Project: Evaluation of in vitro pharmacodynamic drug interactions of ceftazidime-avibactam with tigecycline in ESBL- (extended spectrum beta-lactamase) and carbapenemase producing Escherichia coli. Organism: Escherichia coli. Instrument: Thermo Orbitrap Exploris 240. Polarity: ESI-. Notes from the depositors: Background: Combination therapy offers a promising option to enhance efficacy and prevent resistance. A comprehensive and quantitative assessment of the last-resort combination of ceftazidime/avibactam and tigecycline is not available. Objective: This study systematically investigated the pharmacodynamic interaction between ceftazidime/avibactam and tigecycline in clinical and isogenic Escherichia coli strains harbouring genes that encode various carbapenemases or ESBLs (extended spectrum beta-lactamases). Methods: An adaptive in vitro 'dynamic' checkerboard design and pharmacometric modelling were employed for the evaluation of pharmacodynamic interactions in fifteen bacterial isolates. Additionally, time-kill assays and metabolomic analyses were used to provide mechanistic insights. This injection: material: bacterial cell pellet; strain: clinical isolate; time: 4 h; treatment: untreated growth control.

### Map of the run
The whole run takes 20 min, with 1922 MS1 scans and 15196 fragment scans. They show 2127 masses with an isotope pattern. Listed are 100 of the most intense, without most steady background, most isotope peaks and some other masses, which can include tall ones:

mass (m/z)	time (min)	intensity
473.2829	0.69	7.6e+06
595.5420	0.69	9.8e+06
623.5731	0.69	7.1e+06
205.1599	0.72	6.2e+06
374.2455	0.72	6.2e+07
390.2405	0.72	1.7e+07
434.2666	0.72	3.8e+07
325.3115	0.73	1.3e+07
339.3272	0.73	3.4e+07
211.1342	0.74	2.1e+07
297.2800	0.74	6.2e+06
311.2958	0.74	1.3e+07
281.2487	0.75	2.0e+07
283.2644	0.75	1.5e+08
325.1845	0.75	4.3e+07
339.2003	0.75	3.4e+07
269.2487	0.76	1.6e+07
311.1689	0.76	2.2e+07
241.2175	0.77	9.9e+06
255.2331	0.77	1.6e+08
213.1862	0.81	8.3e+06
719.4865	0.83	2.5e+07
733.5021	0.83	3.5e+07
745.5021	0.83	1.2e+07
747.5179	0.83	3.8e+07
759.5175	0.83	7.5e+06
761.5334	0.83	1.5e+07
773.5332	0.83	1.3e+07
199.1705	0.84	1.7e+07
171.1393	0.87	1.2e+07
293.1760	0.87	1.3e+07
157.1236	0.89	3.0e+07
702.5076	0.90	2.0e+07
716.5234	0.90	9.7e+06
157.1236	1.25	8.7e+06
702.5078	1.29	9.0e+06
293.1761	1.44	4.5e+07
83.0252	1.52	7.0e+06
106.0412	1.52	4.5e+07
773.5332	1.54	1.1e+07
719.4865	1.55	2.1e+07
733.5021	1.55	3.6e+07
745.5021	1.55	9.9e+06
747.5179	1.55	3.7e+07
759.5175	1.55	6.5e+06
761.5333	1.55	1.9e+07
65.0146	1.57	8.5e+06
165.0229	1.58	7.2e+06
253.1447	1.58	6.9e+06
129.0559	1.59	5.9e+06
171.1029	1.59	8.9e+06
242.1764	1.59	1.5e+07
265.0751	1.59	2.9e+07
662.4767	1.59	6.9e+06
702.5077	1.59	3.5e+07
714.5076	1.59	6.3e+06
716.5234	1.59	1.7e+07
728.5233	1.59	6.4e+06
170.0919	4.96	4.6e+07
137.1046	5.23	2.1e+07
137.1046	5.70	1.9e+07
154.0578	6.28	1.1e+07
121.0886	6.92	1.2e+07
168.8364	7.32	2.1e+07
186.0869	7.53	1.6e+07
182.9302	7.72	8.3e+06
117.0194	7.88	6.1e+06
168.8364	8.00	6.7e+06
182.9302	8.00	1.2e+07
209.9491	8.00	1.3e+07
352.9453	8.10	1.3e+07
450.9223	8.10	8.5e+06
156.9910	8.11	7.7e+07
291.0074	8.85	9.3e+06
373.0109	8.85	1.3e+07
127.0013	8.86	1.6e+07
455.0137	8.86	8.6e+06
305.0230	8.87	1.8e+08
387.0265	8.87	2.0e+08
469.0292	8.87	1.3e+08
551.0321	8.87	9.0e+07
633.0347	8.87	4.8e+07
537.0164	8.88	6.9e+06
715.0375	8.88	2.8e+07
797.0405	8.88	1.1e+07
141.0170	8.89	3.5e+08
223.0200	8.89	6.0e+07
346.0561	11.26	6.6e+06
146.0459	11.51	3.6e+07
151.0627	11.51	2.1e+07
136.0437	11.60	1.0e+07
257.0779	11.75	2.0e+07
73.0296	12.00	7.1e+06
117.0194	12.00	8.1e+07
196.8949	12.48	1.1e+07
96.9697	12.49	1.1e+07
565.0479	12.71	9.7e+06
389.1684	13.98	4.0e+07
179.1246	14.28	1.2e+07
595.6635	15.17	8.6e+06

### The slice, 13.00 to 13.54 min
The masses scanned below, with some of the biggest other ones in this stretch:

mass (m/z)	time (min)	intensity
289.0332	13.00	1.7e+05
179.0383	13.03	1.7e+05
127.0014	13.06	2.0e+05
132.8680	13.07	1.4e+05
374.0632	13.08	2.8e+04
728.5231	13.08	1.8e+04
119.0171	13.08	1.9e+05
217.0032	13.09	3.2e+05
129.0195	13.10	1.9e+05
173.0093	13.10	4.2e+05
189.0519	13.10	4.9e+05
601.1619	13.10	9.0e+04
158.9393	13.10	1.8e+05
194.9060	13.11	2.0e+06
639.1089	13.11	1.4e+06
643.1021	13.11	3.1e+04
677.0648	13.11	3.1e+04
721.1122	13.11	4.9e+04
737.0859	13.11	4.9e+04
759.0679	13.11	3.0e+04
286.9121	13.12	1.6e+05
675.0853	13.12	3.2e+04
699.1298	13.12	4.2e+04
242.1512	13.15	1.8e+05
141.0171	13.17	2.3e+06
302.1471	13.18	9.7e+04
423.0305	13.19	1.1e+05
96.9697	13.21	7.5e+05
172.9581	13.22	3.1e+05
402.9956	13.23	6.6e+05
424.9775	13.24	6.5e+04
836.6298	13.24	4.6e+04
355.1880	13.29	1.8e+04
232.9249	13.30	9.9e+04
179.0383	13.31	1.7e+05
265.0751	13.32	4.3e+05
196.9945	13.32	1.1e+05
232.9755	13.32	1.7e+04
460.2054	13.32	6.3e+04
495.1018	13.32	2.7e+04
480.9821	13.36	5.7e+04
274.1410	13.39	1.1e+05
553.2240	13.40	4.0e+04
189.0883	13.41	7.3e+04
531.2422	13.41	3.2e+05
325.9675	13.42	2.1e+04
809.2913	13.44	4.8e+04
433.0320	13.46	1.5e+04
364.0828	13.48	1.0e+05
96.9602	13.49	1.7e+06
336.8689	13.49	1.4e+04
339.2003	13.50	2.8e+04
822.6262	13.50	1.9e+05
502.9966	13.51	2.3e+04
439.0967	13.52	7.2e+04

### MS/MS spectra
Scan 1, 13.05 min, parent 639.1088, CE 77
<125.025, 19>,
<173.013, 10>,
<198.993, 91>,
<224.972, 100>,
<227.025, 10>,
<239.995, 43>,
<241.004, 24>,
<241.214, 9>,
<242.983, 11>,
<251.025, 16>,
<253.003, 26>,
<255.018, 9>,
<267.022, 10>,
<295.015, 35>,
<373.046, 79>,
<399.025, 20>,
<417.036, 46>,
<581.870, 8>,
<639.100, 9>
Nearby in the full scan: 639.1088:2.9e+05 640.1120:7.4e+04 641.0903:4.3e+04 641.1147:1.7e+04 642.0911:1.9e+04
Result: Best ion formula, uncertain: C26H23N8O8S2-. This scan alone may not settle the call.
Peak formulas, by exact mass: 125.025 C6H5O3-; 173.013 C3H9O6S-; 241.004 C7H5N4O4S-

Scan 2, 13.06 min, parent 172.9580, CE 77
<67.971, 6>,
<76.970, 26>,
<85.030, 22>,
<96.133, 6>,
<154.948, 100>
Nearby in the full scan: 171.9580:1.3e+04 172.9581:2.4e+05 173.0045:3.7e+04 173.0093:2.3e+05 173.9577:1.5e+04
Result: Likely inorganic or metal-containing ion. The spectrum may be mixed.

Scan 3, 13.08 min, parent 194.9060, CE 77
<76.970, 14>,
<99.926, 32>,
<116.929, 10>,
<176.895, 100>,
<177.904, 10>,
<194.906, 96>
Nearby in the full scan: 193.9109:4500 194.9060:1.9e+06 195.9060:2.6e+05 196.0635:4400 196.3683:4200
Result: Likely inorganic or metal-containing ion.

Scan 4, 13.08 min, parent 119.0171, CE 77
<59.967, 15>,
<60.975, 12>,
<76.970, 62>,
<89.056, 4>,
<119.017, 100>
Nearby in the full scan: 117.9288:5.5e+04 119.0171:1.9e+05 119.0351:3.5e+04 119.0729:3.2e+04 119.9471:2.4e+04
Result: Best ion formula, uncertain: C4H7O2S-. Likely class: Sulfonyls.
Peak formulas, by exact mass: 60.975 CHOS- loss of C3H6O; 76.970 CHO2S- loss of C3H6; 119.017 C4H7O2S- (precursor)

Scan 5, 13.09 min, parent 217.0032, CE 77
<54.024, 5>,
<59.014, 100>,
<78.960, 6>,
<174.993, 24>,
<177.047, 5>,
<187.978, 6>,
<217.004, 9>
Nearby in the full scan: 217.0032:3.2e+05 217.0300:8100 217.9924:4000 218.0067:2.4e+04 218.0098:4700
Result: Neutral losses: C2H2O to 174.993. Candidate ion formulas, none certain: C4H11O6P2-, score 0.31.

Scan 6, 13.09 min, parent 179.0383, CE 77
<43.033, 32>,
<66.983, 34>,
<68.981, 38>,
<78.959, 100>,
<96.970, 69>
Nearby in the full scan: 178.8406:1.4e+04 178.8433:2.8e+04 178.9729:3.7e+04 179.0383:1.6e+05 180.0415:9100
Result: Likely inorganic or metal-containing ion.

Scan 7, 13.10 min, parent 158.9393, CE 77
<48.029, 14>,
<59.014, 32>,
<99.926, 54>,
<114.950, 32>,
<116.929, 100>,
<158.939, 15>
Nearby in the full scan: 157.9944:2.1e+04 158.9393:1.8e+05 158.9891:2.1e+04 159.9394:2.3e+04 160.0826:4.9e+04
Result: Likely inorganic or metal-containing ion.

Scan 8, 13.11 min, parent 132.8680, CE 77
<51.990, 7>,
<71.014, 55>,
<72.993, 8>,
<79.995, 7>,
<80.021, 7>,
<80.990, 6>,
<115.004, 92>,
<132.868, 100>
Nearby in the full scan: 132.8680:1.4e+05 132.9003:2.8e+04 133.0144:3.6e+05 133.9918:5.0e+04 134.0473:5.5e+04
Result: No annotation. The spectrum may be mixed.

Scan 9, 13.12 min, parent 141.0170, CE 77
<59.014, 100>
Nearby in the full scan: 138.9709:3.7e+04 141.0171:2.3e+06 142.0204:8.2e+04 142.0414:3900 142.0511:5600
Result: Best ion formula, uncertain: C4H6NaO4-. This ion alone may not settle the call.
Peak formulas, by exact mass: 59.014 C2H3O2- loss of C2H3NaO2

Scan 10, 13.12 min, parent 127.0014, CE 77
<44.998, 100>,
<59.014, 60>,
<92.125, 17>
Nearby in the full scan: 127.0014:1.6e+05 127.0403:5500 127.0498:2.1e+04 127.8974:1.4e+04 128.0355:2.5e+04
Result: Reads as salt cluster ion (C3H4O4Na-). This scan alone may not settle the call.

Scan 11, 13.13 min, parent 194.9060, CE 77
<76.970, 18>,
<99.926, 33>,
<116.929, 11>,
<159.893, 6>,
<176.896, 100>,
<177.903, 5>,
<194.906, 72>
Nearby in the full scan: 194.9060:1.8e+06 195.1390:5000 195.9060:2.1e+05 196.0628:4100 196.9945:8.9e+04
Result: Likely inorganic or metal-containing ion.

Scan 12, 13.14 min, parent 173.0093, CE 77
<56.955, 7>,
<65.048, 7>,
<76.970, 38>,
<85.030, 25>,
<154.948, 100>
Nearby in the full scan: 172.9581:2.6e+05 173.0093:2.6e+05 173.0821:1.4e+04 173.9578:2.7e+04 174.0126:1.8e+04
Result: Composition C6H5O6-; not identified further. This scan alone may not settle the call. Some main peaks are unassigned, so the spectrum may be mixed. The spectrum may be mixed.

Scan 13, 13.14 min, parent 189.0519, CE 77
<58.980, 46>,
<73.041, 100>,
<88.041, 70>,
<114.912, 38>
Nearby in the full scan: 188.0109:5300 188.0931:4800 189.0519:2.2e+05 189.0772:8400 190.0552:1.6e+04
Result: Likely formula C6H10N2O5 ([M-H]-, ion C6H9N2O5-). Likely class: Carboxylic acids and derivatives.
Chance of each structure for C6H10N2O5 [M-H]-: Glycyl-dl-aspartic acid, NCC(=O)NC(CC(=O)O)C(=O)O: 40%; NC(=O)CN(CC(=O)O)CC(=O)O: 7%; CC(NC(=O)C(N)C(=O)O)C(=O)O (in silico): 3%; other: 50%
Peak formulas, by exact mass: 73.041 C2H5N2O-; 88.041 C3H6NO2-

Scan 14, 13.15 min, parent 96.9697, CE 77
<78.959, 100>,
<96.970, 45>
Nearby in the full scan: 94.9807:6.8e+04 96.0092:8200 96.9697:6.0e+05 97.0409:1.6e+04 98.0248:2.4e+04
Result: Best ion formula, uncertain: CH2ClO3-.
Chance of each structure for CH3ClO3 [M-H]-: chloromethanetriol, OC(O)(O)Cl: 37%; other: 63%
Peak formulas, by exact mass: 78.959 CClO2- loss of H2O; 96.970 CH2ClO3- (precursor)

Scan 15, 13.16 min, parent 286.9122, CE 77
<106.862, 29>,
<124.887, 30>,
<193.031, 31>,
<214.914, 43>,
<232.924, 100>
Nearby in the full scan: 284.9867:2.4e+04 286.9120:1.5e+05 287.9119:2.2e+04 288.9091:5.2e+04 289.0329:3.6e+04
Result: Likely inorganic or metal-containing ion.

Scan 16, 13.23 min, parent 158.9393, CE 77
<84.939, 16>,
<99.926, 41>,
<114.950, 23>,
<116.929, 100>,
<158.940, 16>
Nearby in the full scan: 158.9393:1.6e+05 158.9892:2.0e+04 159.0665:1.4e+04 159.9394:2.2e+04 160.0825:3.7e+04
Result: Likely metal adduct ion.

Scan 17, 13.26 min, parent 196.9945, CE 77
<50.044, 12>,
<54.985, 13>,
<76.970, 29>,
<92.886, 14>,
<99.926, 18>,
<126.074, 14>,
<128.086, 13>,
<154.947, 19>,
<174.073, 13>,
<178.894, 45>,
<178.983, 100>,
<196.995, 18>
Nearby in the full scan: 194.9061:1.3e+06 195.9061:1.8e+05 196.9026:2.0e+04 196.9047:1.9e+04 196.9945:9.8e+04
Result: Likely inorganic or metal-containing ion.

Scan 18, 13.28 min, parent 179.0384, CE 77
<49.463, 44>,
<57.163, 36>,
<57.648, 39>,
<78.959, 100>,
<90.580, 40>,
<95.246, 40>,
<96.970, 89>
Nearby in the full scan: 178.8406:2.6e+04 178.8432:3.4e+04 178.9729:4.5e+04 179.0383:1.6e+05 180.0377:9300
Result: Best ion formula, uncertain: C6H11O4S-. This scan alone may not settle the call. Some main peaks are unassigned, so the spectrum may be mixed.

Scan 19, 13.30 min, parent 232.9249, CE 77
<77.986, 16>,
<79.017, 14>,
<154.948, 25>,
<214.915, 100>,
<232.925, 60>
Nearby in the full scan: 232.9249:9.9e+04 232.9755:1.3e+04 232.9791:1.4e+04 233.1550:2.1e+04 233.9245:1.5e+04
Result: Likely inorganic or metal-containing ion.

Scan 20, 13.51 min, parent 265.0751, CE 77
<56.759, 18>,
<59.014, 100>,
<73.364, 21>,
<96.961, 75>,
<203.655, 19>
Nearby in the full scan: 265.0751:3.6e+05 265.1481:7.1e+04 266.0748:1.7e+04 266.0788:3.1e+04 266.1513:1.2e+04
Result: Best ion formula, uncertain: C10H17O6S-. This scan alone may not settle the call.
Peak formulas, by exact mass: 59.014 C2H3O2-; 96.961 HO4S-

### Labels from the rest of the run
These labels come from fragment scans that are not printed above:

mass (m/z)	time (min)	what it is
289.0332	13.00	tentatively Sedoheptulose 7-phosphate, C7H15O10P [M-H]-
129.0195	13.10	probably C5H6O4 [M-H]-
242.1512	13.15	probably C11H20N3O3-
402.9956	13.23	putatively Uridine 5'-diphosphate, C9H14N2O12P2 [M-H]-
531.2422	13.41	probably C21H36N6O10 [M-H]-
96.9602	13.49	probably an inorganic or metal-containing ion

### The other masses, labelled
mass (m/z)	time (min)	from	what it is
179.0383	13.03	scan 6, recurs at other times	probably an inorganic or metal-containing ion (perhaps background, or a peak's tail)
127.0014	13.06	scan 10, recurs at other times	probably a salt cluster ion (perhaps background, or a peak's tail)
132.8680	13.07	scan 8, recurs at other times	unknown (perhaps background, or a peak's tail)
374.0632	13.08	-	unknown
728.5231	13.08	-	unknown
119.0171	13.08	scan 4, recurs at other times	tentatively C4H7O2S- (perhaps background, or a peak's tail)
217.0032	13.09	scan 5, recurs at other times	unknown (perhaps background, or a peak's tail)
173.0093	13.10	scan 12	probably C6H5O6- (the spectrum may be mixed)
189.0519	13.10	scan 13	probably C6H10N2O5 [M-H]-
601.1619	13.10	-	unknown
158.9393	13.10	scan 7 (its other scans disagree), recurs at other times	probably an inorganic or metal-containing ion (perhaps background, or a peak's tail)
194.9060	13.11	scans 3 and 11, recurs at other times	probably an inorganic or metal-containing ion (perhaps background, or a peak's tail)
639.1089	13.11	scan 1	tentatively C26H23N8O8S2-, which with 699.1298, 675.0853 and 721.1122 fits [M-H]- of C26H24N8O8S2
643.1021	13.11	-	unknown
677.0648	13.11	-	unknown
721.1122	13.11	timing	probably [M-H+CH3COONa]- of the molecule that gives 639.1089 (tentatively C26H24N8O8S2)
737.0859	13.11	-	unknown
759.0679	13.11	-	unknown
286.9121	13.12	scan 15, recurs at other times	probably an inorganic or metal-containing ion (perhaps background, or a peak's tail)
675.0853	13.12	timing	probably [M+Cl]- of the molecule that gives 639.1089 (tentatively C26H24N8O8S2)
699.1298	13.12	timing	probably [M+CH3COO]- of the molecule that gives 639.1089 (tentatively C26H24N8O8S2)
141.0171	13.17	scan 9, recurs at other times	tentatively C4H6NaO4- (perhaps background, or a peak's tail)
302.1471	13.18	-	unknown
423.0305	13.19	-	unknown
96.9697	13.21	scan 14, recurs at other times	tentatively CH2ClO3- (perhaps background, or a peak's tail)
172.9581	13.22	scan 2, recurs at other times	probably an inorganic or metal-containing ion (perhaps background, or a peak's tail)
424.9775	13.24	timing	probably [M+Na-2H]- of the molecule that gives 402.9956 (putatively Uridine 5'-diphosphate)
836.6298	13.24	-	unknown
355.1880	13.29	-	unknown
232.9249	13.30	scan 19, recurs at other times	probably an inorganic or metal-containing ion (perhaps background, or a peak's tail)
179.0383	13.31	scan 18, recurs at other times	tentatively C6H11O4S- (the spectrum may be mixed) (perhaps background, or a peak's tail)
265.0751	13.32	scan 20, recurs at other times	tentatively C10H17O6S- (perhaps background, or a peak's tail)
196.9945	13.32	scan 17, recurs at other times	probably an inorganic or metal-containing ion (perhaps background, or a peak's tail)
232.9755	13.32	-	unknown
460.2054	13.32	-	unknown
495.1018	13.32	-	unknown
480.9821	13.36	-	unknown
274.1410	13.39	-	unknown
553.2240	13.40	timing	probably [M+Na-2H]- of the molecule that gives 531.2422 (C21H36N6O10)
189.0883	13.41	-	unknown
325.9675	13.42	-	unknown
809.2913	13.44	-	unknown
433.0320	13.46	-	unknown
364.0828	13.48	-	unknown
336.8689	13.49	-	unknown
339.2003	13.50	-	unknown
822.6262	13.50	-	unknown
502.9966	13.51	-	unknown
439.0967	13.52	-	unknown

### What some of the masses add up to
- At 13.11 min, 4 masses probably come from one molecule, C26H24N8O8S2: 639.1089 [M-H]-, 699.1298 [M+CH3COO]-, 675.0853 [M+Cl]- and 721.1122 [M-H+CH3COONa]-.
- At 13.23 min, 2 masses probably come from one molecule, putatively Uridine 5'-diphosphate (C9H14N2O12P2): 402.9956 [M-H]- and 424.9775 [M+Na-2H]-.
- At 13.41 min, 2 masses probably come from one molecule, C21H36N6O10: 531.2422 [M-H]- and 553.2240 [M+Na-2H]-.